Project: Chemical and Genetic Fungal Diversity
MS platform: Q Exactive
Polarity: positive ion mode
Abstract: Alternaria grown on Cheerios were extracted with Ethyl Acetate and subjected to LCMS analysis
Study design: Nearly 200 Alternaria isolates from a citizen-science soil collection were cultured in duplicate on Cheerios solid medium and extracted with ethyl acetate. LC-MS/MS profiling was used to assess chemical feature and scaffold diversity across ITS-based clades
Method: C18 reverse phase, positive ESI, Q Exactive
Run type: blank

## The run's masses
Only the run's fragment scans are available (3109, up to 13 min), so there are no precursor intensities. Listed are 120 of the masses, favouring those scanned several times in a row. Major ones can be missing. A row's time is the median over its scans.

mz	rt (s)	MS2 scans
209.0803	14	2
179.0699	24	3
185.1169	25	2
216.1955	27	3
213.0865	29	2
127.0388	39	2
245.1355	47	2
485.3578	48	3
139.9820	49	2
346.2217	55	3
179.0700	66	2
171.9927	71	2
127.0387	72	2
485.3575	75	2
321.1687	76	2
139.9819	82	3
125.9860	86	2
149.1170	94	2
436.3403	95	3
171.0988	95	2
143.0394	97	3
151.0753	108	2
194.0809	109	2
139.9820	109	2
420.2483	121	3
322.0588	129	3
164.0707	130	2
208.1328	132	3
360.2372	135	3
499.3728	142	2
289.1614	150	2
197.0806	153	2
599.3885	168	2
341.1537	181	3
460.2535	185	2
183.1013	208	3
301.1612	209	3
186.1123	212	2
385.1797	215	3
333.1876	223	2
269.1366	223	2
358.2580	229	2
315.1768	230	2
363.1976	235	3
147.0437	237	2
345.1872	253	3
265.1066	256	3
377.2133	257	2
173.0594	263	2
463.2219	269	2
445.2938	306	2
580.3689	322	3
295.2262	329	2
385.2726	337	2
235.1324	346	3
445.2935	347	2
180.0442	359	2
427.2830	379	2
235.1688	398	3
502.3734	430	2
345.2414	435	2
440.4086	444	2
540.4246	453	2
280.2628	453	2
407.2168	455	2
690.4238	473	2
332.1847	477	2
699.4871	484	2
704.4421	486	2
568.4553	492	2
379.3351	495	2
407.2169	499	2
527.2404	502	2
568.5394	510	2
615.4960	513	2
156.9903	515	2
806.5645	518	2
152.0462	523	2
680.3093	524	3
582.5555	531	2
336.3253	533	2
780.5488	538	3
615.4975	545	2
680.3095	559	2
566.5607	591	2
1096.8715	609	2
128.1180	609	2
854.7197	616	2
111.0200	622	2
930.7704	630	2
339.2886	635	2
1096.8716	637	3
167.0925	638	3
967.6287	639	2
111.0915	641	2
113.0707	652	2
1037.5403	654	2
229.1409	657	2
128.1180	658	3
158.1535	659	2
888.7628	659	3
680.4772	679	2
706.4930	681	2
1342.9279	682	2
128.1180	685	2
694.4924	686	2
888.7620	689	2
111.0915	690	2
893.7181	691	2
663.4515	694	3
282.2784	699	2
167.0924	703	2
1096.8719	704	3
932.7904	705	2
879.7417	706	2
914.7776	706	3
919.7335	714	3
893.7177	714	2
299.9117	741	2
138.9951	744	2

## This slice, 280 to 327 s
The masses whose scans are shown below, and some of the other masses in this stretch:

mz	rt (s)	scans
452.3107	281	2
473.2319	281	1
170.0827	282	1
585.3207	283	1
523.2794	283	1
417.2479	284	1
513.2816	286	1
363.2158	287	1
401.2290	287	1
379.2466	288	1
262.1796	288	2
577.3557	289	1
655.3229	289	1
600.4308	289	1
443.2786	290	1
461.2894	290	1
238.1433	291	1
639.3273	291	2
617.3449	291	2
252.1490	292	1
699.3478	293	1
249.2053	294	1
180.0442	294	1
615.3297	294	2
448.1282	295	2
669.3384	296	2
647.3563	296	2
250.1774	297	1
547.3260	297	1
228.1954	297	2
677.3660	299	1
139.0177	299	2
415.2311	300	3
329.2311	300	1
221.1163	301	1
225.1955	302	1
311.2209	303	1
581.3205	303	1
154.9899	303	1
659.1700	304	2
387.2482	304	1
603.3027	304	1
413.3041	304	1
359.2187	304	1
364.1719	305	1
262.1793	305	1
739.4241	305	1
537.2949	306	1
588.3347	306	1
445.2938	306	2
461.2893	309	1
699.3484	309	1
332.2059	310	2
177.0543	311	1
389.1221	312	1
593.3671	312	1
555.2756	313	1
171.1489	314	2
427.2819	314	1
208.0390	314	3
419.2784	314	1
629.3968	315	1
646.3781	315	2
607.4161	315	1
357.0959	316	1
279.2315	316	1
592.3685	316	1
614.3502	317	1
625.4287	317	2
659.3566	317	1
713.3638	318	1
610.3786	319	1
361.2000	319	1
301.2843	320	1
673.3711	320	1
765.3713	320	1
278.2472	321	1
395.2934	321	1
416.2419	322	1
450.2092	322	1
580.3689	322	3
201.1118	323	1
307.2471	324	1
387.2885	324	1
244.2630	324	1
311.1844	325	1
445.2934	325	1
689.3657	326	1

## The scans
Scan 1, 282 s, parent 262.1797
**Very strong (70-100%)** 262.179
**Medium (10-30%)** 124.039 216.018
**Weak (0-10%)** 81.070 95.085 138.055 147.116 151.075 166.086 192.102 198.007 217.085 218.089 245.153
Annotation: Likely formula C16H23NO2 ([M+H]+, ion C16H24NO2+). This scan alone may not settle the call.
Fragment ions: 81.070 C6H9+ loss of C10H15NO2; 95.085 C7H11+ loss of C9H13NO2; 124.039 C6H6NO2+ loss of C10H18; 138.055 C7H8NO2+ loss of C9H16; 147.116 C11H15+ loss of C5H9NO2; 151.075 C9H11O2+ loss of C7H13N; 166.086 C9H12NO2+ loss of C7H12; 192.102 C11H14NO2+ loss of C5H10; 245.153 C16H21O2+ loss of NH3; 262.179 C16H24NO2+ precursor

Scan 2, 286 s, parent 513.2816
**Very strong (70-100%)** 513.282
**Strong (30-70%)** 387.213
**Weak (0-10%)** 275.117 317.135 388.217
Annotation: Likely formula C28H42O7 ([M+Na]+, ion C28H42NaO7+).
Fragment ions: 317.135 C16H22NaO5+ loss of C12H20O2; 387.213 C21H32NaO5+ loss of C7H10O2; 513.282 C28H42NaO7+ precursor

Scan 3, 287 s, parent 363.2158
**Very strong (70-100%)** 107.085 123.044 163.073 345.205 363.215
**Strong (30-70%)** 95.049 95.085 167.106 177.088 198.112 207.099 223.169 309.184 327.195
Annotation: Likely formula C21H30O5 ([M+H]+, ion C21H31O5+).
Fragment ions: 95.049 C6H7O+; 95.085 C7H11+; 107.085 C8H11+; 123.044 C7H7O2+; 167.106 C10H15O2+ loss of C11H16O3; 223.169 C14H23O2+ loss of C7H8O3; 309.184 C21H25O2+ loss of 3 H2O; 327.195 C21H27O3+ loss of 2 H2O; 345.205 C21H29O4+ loss of H2O; 363.215 C21H31O5+ precursor
Ranked candidates for C21H30O5 [M+H]+: Tricycloalternarene K, CC(CCCC(C)C1=CCC2(C)OC3=C(CC12)C(=O)CCC3O)C(=O)O 0.07; CC(C=O)=CCCC(C)C1=CCC(C)(O)C1CC1=C(O)CCC(O)C1=O 0.04; CC(CCCC(C)C1=CCC2(C)OC3=C(CC12)C(=O)C(O)CC3)C(=O)O 0.03; something else 0.86

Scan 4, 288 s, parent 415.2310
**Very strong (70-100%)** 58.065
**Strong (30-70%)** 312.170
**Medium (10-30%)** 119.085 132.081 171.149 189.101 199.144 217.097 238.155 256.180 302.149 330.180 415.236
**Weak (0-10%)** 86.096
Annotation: Likely Tentoxin, CC(C)CC1NC(=O)C(C)N(C)C(=O)CNC(=O)C(=Cc2ccccc2)N(C)C1=O or a close isomer (C22H30N4O4, [M+H]+). Likely class: Carboxylic acids and derivatives.
Fragment ions: 58.065 C3H8N+; 86.096 C5H12N+; 119.085 C9H11+; 132.081 C9H10N+; 171.149 C9H19N2O+; 189.101 C11H13N2O+; 199.144 C10H19N2O2+; 217.097 C12H13N2O2+ loss of C10H18N2O2; 238.155 C12H20N3O2+ loss of C10H11NO2; 256.180 C16H22N3+ loss of C6H9NO4; 302.149 C16H20N3O3+ loss of C6H11NO; 312.170 C18H22N3O2+ loss of C4H9NO2; 330.180 C18H24N3O3+ loss of C4H7NO; 415.236 C22H31N4O4+ precursor

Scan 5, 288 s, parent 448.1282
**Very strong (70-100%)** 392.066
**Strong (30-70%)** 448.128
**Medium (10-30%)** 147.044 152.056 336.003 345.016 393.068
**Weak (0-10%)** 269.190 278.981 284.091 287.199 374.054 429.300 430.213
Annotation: Reads as metal adduct ion.

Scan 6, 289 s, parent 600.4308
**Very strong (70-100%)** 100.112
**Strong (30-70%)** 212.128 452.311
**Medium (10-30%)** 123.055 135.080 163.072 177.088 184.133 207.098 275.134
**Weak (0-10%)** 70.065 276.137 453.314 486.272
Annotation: Likely formula C30H54N4O7 ([M+NH4]+, ion C30H58N5O7+).
Fragment ions: 70.065 C4H8N+; 100.112 C6H14N+; 123.055 C6H7N2O+; 135.080 C9H11O+; 184.133 C10H18NO2+; 212.128 C11H18NO3+; 275.134 C10H19N4O5+; 276.137 C19H18NO+; 452.311 C24H42N3O5+ loss of C6H16N2O2

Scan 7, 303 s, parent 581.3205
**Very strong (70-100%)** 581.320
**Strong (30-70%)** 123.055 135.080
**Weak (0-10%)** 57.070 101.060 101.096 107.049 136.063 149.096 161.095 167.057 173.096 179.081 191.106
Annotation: Likely formula C33H45N2O7 ([M]+, ion C33H45N2O7+). Likely class: Benzene and substituted derivatives.
Fragment ions: 57.070 C4H9+; 101.060 C5H9O2+; 101.096 C6H13O+; 107.049 C7H7O+; 123.055 C6H7N2O+; 135.080 C9H11O+; 136.063 C7H8N2O+•; 149.096 C10H13O+; 161.095 C11H13O+; 173.096 C12H13O+; 179.081 C9H11N2O2+; 191.106 C12H15O2+; 581.320 C33H45N2O7+ precursor

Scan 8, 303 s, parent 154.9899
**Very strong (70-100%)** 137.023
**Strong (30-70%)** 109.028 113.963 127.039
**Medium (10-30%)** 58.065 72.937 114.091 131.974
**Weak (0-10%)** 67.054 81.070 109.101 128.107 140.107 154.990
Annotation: Probably not a sample metabolite as such: iron adduct ion, FeC4H7N2O+. This scan alone may not settle the call.

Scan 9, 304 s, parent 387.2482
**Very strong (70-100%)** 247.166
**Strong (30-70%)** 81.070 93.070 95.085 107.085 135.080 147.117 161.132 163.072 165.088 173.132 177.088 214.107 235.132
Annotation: Fragments with one fitting formula: 173.132 C13H17+, 161.132 C12H17+, 147.117 C11H15+, 135.080 C9H11O+, 107.085 C8H11+, 95.085 C7H11+, 93.070 C7H9+, 81.070 C6H9+. Formula: undetermined. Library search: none.

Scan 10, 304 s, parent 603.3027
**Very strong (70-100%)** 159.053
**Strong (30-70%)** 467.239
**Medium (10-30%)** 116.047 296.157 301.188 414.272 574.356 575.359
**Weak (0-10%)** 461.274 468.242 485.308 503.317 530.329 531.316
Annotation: Ion formula probably C33H44N2NaO7+. This ion alone may not settle the call.
Fragment ions: 116.047 C6H7NNa+; 159.053 C7H8N2NaO+; 301.188 C16H26N2NaO2+; 414.272 C21H38N2O6+•; 467.239 C26H36NaO6+ loss of C7H8N2O; 531.316 C31H44N2NaO4+ loss of C2O3

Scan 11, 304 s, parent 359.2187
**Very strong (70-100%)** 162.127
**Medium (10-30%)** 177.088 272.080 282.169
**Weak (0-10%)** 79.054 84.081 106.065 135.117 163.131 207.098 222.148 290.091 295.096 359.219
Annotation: Fragments with one fitting formula: 162.127 C11H16N+, 135.117 C10H15+, 106.065 C7H8N+, 79.054 C6H7+. Formula: undetermined. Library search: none.

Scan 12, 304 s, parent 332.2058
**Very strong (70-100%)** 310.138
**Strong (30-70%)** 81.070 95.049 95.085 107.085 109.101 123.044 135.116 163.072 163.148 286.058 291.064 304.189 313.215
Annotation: Ion formula probably C16H30NO6+. This scan alone may not settle the call.
Fragment ions: 81.070 C6H9+; 95.049 C6H7O+; 95.085 C7H11+; 107.085 C8H11+; 109.101 C8H13+; 123.044 C7H7O2+; 135.116 C10H15+ loss of C6H15NO6; 163.148 C12H19+ loss of C4H11NO6

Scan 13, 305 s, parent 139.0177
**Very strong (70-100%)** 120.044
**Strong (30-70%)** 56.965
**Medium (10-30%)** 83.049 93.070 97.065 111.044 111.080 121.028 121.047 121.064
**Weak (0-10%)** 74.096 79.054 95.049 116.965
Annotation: Probably not a sample metabolite as such: calcium adduct ion, CaC4H7N2O+. This scan alone may not settle the call.

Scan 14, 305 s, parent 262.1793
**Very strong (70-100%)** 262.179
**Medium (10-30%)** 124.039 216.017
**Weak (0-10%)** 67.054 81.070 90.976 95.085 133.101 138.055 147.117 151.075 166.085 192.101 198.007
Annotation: Ion formula probably C16H24NO2+.
Fragment ions: 67.054 C5H7+ loss of C11H17NO2; 81.070 C6H9+ loss of C10H15NO2; 95.085 C7H11+ loss of C9H13NO2; 124.039 C6H6NO2+ loss of C10H18; 133.101 C10H13+ loss of C6H11NO2; 138.055 C7H8NO2+ loss of C9H16; 147.117 C11H15+ loss of C5H9NO2; 151.075 C9H11O2+ loss of C7H13N; 166.085 C9H12NO2+ loss of C7H12; 192.101 C11H14NO2+ loss of C5H10; 262.179 C16H24NO2+ precursor

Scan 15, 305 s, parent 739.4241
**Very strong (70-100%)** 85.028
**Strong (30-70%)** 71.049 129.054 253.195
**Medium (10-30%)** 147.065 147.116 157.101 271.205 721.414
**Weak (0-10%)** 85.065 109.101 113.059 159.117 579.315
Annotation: Tentatively CC1OC(OC2C(OC3CCC4(C)C(=CCC5C4CCC4(C)C5CC5OC6(CCC(CO)CO6)C(C)C54)C3)OC(CO)C(O)C2O)C(O)C(O)C1O or a related isomer (C39H62O13, [M+H]+). Likely class: Steroids and steroid derivatives.
Fragment ions: 71.049 C4H7O+; 85.028 C4H5O2+; 85.065 C5H9O+; 109.101 C8H13+; 113.059 C6H9O2+; 129.054 C6H9O3+; 147.065 C6H11O4+; 147.116 C11H15+; 157.101 C12H13+; 159.117 C12H15+; 253.195 C19H25+; 271.205 C19H27O+; 579.315 C31H47O10+ loss of C8H16O3; 721.414 C39H61O12+ loss of H2O

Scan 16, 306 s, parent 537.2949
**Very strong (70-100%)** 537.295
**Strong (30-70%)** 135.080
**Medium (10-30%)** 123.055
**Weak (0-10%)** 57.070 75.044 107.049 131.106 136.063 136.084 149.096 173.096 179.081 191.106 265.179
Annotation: Ion formula probably C31H41N2O6+.
Fragment ions: 57.070 C4H9+; 75.044 C3H7O2+; 107.049 C7H7O+; 123.055 C6H7N2O+; 131.106 C7H15O2+; 135.080 C9H11O+; 136.063 C7H8N2O+•; 149.096 C10H13O+; 173.096 C12H13O+; 179.081 C9H11N2O2+; 191.106 C12H15O2+; 265.179 C16H25O3+; 537.295 C31H41N2O6+ precursor

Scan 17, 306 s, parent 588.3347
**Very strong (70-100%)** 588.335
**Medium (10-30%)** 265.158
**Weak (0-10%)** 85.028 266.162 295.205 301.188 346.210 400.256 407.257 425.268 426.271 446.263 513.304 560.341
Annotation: Likely formula C28H47N5O7 ([M+Na]+, ion C28H47N5NaO7+). Likely class: Peptidomimetics. This scan alone may not settle the call.
Fragment ions: 85.028 C4H5O2+; 265.158 C19H21O+; 295.205 C21H27O+; 301.188 C16H26N2NaO2+; 346.210 C17H29N3NaO3+; 513.304 C26H42N4NaO5+ loss of C2H5NO2; 560.341 C27H47N5NaO6+ loss of CO; 588.335 C28H47N5NaO7+ precursor

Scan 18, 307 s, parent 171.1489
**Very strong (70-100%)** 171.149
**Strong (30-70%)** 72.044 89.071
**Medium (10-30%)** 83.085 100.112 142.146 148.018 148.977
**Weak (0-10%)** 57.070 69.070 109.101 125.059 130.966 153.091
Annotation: Likely formula C9H18N2O ([M+H]+, ion C9H19N2O+).
Fragment ions: 57.070 C4H9+ loss of C5H10N2O; 69.070 C5H9+ loss of C4H10N2O; 72.044 C3H6NO+ loss of C6H13N; 83.085 C6H11+ loss of C3H8N2O; 89.071 C3H9N2O+ loss of C6H10; 100.112 C6H14N+ loss of C3H5NO; 109.101 C8H13+ loss of CH6N2O; 171.149 C9H19N2O+ precursor

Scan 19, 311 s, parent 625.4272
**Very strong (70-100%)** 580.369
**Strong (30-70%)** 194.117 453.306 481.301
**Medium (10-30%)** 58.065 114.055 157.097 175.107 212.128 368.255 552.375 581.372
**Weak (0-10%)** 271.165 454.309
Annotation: Likely formula C31H53N5O7 ([M+NH4]+, ion C31H57N6O7+).
Fragment ions: 58.065 C3H8N+; 114.055 C5H8NO2+; 157.097 C7H13N2O2+; 175.107 C7H15N2O3+; 194.117 C11H16NO2+; 212.128 C11H18NO3+; 271.165 C13H23N2O4+; 368.255 C19H34N3O4+; 453.306 C23H41N4O5+ loss of C8H16N2O2; 481.301 C24H41N4O6+ loss of C7H16N2O; 552.375 C28H50N5O6+ loss of C3H7NO; 580.369 C29H50N5O7+ loss of C2H7N
Ranked candidates for C31H53N5O7 [M+NH4]+: CCC(C)C1NC(=O)C2CCCN2C(=O)C(C(C)CC)OC(=O)CCNC(=O)C(C)N(C)C(=O)C(C(C)CC)N(C)C1=O 0.19; something else 0.81

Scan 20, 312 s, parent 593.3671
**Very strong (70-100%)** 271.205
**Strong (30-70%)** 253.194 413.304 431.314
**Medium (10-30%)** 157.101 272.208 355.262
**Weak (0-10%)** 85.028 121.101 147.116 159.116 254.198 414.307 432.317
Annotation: Tentatively CC1C2C(CC3C4CC=C5CC(O)CCC5(C)C4CCC32C)OC12CCC(C)(COC1OC(CO)C(O)C(O)C1O)O2 or a related isomer (C33H52O9, [M+H]+). Likely class: Steroids and steroid derivatives.
Fragment ions: 85.028 C4H5O2+; 121.101 C9H13+; 147.116 C11H15+; 157.101 C12H13+; 159.116 C12H15+; 253.194 C19H25+; 271.205 C19H27O+; 355.262 C24H35O2+; 413.304 C27H41O3+ loss of C6H12O6; 431.314 C27H43O4+ loss of C6H10O5

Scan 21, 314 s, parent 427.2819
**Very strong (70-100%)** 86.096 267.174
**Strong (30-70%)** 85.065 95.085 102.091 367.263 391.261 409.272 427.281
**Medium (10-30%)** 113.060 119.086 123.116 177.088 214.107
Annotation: Neutral losses: H2O to 409.272, 2 H2O to 391.261. Fragments with one fitting formula: 123.116 C9H15+, 119.086 C9H11+, 113.060 C6H9O2+, 102.091 C5H12NO+, 95.085 C7H11+, 86.096 C5H12N+, 85.065 C5H9O+. Commonly read as 86.096 (leucine or isoleucine immonium), though other structures fit. Formula: undetermined. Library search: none.

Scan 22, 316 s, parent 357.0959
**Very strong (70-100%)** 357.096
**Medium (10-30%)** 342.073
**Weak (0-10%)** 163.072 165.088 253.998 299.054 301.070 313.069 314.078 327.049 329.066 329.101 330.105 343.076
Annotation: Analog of Penduletin (COc1cc2oc(-c3ccc(O)cc3)c(OC)c(=O)c2c(O)c1OC); mass difference +12.0000, +C. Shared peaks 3, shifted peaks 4. That gives C19H16O7 ([M+H]+). The link is tentative.
Fragment ions: 299.054 C16H11O6+ loss of C3H6O; 301.070 C16H13O6+ loss of C3H4O; 313.069 C17H13O6+ loss of C2H4O; 327.049 C17H11O7+ loss of C2H6; 342.073 C18H14O7+•; 357.096 C19H17O7+ precursor

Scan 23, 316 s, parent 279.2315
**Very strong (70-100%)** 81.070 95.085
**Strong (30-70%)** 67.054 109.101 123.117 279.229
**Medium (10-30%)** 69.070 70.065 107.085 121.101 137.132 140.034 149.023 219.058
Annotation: Fragments with one fitting formula: 137.132 C10H17+, 123.117 C9H15+, 121.101 C9H13+, 109.101 C8H13+, 107.085 C8H11+, 95.085 C7H11+, 81.070 C6H9+, 70.065 C4H8N+, 69.070 C5H9+, 67.054 C5H7+. Commonly read as 70.065 (proline immonium), though other structures fit. Formula: undetermined. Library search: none.

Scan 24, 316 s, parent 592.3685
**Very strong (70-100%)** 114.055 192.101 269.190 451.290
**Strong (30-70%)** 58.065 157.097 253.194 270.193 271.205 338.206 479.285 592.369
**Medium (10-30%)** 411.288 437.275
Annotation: Likely Destruxin A4, C=CCC1OC(=O)CCNC(=O)C(C)N(C)C(=O)C(C(C)CC)N(C)C(=O)C(C(C)CC)NC(=O)C2CCCN2C1=O or a close isomer (C30H49N5O7, [M+H]+). Likely class: Peptidomimetics.
Fragment ions: 58.065 C3H8N+; 114.055 C5H8NO2+; 157.097 C7H13N2O2+; 192.101 C11H14NO2+; 253.194 C19H25+; 269.190 C19H25O+; 271.205 C19H27O+; 338.206 C17H28N3O4+; 411.288 C27H39O3+ loss of C3H11N5O4; 437.275 C22H37N4O5+ loss of C8H13NO2; 451.290 C23H39N4O5+ loss of C7H11NO2; 479.285 C24H39N4O6+ loss of C6H11NO; 592.369 C30H50N5O7+ precursor

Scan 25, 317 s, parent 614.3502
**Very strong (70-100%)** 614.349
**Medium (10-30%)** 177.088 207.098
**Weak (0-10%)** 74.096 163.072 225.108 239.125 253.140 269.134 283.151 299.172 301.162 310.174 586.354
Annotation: Comes out with scan 24, and together they fit one molecule, C30H49N5O7, as [M+H]+ there and [M+Na]+ here. So this ion is probably C30H49N5NaO7+.
Fragment ions: 74.096 C4H12N+; 163.072 C8H12NaO2+; 177.088 C9H14NaO2+; 207.098 C10H16NaO3+; 225.108 C7H17N2O6+; 239.125 C11H20NaO4+; 269.134 C9H21N2O7+; 283.151 C13H24NaO5+; 614.349 C30H49N5NaO7+ precursor
Ranked candidates for C30H49N5O7 [M+Na]+: C=C(C)CC1OC(=O)CCNC(=O)C(C)N(C)C(=O)C(C(C)C)N(C)C(=O)C(C(C)CC)NC(=O)C2CCCN2C1=O (in silico) 0.06; Destruxin A1, C=CCC1OC(=O)CCNC(=O)C(C)N(C)C(=O)C(C(C)C)N(C)C(=O)C(C(C)CC)NC(=O)C2CCCCN2C1=O 0.04; Roseotoxin B, C=CCC1OC(=O)CCN=C(O)C(C)N(C)C(=O)C(C(C)C)N(C)C(=O)C(C(C)CC)N=C(O)C2C(C)CCN2C1=O 0.04; something else 0.86

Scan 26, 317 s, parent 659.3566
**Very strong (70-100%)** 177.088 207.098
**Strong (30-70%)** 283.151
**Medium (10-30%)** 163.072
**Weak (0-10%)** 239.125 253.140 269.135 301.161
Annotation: Tentative formulas, best first: C35H56NaO8S+, score 0.11. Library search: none.

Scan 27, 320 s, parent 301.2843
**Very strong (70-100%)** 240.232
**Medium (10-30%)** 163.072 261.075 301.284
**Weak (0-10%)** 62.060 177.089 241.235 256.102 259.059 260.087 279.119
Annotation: Likely formula C17H36N2O2 ([M+H]+, ion C17H37N2O2+).
Fragment ions: 62.060 C2H8NO+; 240.232 C15H30NO+ loss of C2H7NO; 301.284 C17H37N2O2+ precursor

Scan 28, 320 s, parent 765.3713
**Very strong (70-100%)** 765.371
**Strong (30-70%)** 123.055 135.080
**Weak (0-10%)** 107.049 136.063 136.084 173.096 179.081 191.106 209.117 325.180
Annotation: Fragments with one fitting formula: 135.080 C9H11O+, 123.055 C6H7N2O+, 107.049 C7H7O+. Formula: undetermined. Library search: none.

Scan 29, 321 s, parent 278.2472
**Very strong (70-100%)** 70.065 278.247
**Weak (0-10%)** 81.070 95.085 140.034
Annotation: Likely formula C18H31NO ([M+H]+, ion C18H32NO+).
Fragment ions: 70.065 C4H8N+; 81.070 C6H9+ loss of C12H23NO; 95.085 C7H11+ loss of C11H21NO; 278.247 C18H32NO+ precursor

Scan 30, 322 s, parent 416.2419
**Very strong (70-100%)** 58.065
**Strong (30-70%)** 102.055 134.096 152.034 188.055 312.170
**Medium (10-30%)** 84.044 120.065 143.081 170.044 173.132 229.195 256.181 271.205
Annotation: Likely formula C24H33NO5 ([M+H]+, ion C24H34NO5+). This scan alone may not settle the call.
Fragment ions: 58.065 C3H8N+; 84.044 C4H6NO+; 102.055 C4H8NO2+; 120.065 C4H10NO3+; 134.096 C9H12N+; 152.034 C7H6NO3+; 170.044 C7H8NO4+; 173.132 C13H17+; 188.055 C7H10NO5+; 229.195 C17H25+ loss of C7H9NO5; 256.181 C18H24O+•; 271.205 C19H27O+ loss of C5H7NO4

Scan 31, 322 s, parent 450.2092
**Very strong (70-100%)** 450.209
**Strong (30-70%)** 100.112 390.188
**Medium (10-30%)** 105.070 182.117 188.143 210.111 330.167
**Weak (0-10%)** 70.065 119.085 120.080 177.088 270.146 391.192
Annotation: Neutral losses: C2H4O2 to 390.188. Fragments with one fitting formula: 120.080 C8H10N+, 119.085 C9H11+, 105.070 C8H9+, 100.112 C6H14N+, 70.065 C4H8N+. Commonly read as 70.065 (proline immonium), though other structures fit. Formula: undetermined. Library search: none.

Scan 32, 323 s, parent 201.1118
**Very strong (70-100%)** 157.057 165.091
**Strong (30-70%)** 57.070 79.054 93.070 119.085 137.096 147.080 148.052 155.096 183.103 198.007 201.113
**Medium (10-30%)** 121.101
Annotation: Likely formula C10H16O4 ([M+H]+, ion C10H17O4+).
Fragment ions: 57.070 C4H9+ loss of C6H8O4; 79.054 C6H7+ loss of C4H10O4; 93.070 C7H9+ loss of C3H8O4; 119.085 C9H11+; 121.101 C9H13+ loss of CH4O4; 137.096 C9H13O+ loss of CH2O2 + H2O; 147.080 C10H11O+ loss of 3 H2O; 165.091 C10H13O2+ loss of 2 H2O; 201.113 C10H17O4+ precursor

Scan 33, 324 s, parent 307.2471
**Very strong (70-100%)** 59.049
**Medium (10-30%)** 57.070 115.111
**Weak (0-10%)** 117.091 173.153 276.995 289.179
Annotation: Likely formula C16H34O5 ([M+H]+, ion C16H35O5+). Likely class: Organooxygen compounds.
Fragment ions: 57.070 C4H9+; 59.049 C3H7O+; 115.111 C7H15O+ loss of C9H20O4; 117.091 C6H13O2+ loss of C10H22O3; 173.153 C10H21O2+ loss of C6H14O3

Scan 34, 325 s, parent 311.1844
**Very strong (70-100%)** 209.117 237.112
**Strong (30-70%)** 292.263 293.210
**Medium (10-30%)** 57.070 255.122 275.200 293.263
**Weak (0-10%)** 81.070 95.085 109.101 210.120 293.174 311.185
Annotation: Likely formula C17H26O5 ([M+H]+, ion C17H27O5+).
Fragment ions: 57.070 C4H9+; 81.070 C6H9+; 95.085 C7H11+; 109.101 C8H13+; 209.117 C12H17O3+ loss of C5H10O2; 237.112 C13H17O4+ loss of C4H10O; 255.122 C13H19O5+ loss of C4H8; 293.174 C17H25O4+ loss of H2O; 311.185 C17H27O5+ precursor

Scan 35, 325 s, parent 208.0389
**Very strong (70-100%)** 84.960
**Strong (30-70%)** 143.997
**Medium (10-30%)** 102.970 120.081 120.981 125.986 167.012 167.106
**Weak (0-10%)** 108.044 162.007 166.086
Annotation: Probably not a sample metabolite as such: calcium adduct ion, CaC7H10N3O2+.

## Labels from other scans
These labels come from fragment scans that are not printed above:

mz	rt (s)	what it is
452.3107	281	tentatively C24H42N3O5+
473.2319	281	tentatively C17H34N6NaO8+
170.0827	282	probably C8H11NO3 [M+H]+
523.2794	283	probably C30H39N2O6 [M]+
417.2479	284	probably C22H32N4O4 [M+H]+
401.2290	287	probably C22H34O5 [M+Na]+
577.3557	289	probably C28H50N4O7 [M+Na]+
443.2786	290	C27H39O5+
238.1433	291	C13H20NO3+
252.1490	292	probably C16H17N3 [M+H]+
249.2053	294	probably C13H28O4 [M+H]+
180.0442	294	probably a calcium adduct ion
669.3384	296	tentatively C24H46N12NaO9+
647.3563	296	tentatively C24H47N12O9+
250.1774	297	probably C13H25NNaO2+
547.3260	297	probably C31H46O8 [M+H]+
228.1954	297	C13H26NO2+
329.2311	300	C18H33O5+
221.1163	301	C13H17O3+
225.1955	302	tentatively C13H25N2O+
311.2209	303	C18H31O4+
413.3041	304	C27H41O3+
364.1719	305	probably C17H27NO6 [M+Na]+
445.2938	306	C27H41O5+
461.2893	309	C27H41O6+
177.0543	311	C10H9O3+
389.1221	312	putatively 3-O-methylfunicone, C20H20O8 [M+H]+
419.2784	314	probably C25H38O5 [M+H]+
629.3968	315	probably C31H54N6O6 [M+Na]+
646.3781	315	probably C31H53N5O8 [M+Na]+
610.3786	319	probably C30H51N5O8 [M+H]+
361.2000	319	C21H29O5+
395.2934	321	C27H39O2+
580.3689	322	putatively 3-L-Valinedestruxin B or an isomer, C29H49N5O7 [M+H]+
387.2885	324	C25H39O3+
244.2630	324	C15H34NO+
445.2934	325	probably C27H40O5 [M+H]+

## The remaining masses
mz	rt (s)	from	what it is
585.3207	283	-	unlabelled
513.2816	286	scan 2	probably C28H42O7 [M+Na]+
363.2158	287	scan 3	probably C21H30O5 [M+H]+
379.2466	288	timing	probably [M+H]+ of the molecule that gives 401.2290 (C22H34O5)
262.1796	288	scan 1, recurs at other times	probably C16H23NO2 [M+H]+ (perhaps background, or a peak's tail)
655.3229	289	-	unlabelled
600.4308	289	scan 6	probably C30H54N4O7 [M+NH4]+
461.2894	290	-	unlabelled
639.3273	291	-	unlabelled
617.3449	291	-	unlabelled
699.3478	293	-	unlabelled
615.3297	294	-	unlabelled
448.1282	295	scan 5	probably a metal adduct ion
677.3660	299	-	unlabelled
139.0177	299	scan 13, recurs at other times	probably a calcium adduct ion (perhaps background, or a peak's tail)
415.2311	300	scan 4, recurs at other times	likely Tentoxin or an isomer, C22H30N4O4 [M+H]+ (perhaps background, or a peak's tail)
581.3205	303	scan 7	probably C33H45N2O7 [M]+
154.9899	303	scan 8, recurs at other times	probably an iron adduct ion (perhaps background, or a peak's tail)
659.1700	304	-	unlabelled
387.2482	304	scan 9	unlabelled
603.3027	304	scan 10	tentatively C33H44N2NaO7+
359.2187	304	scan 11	unlabelled
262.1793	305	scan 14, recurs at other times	tentatively C16H24NO2+ (perhaps background, or a peak's tail)
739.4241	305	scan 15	tentatively CC1OC(OC2C(OC3CCC4(C)C(=CCC5C4CCC4(C)C5CC5OC6(CCC(CO)CO6)C(C)C54)C3)OC(CO)C(O)C2O)C(O)C(O)C1O or an isomer, C39H62O13 [M+H]+
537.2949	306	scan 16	tentatively C31H41N2O6+
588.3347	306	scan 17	probably C28H47N5O7 [M+Na]+
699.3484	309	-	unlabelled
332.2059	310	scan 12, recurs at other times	tentatively C16H30NO6+ (perhaps background, or a peak's tail)
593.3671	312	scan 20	tentatively CC1C2C(CC3C4CC=C5CC(O)CCC5(C)C4CCC32C)OC12CCC(C)(COC1OC(CO)C(O)C(O)C1O)O2 or an isomer, C33H52O9 [M+H]+
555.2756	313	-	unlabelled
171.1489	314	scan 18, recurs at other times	probably C9H18N2O [M+H]+ (perhaps background, or a peak's tail)
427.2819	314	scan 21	unlabelled
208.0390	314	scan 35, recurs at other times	probably a calcium adduct ion (perhaps background, or a peak's tail)
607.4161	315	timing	probably [M+H]+ of the molecule that gives 629.3968 (C31H54N6O6)
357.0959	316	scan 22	probably C19H16O7 [M+H]+
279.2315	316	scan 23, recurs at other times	unlabelled (perhaps background, or a peak's tail)
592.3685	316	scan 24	likely Destruxin A4 or an isomer, C30H49N5O7 [M+H]+
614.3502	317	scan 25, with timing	probably [M+Na]+ of the molecule that gives 592.3685 (likely Destruxin A4 or an isomer)
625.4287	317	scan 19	probably C31H53N5O7 [M+NH4]+
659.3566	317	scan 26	unlabelled
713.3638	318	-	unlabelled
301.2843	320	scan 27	probably C17H36N2O2 [M+H]+
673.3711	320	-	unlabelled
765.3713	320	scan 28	unlabelled
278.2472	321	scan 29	probably C18H31NO [M+H]+
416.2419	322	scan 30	probably C24H33NO5 [M+H]+
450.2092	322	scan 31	unlabelled
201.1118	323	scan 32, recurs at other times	probably C10H16O4 [M+H]+ (perhaps background, or a peak's tail)
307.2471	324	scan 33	probably C16H34O5 [M+H]+
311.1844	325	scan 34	probably C17H26O5 [M+H]+
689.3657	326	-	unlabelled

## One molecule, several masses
- At 287 s, 2 masses probably come from one molecule, C22H34O5: 401.2290 [M+Na]+ and 379.2466 [M+H]+.
- At 315 s, 2 masses probably come from one molecule, C31H54N6O6: 629.3968 [M+Na]+ and 607.4161 [M+H]+.
- At 316 s, 2 masses probably come from one molecule, likely Destruxin A4 or an isomer (C30H49N5O7): 592.3685 [M+H]+ and 614.3502 [M+Na]+.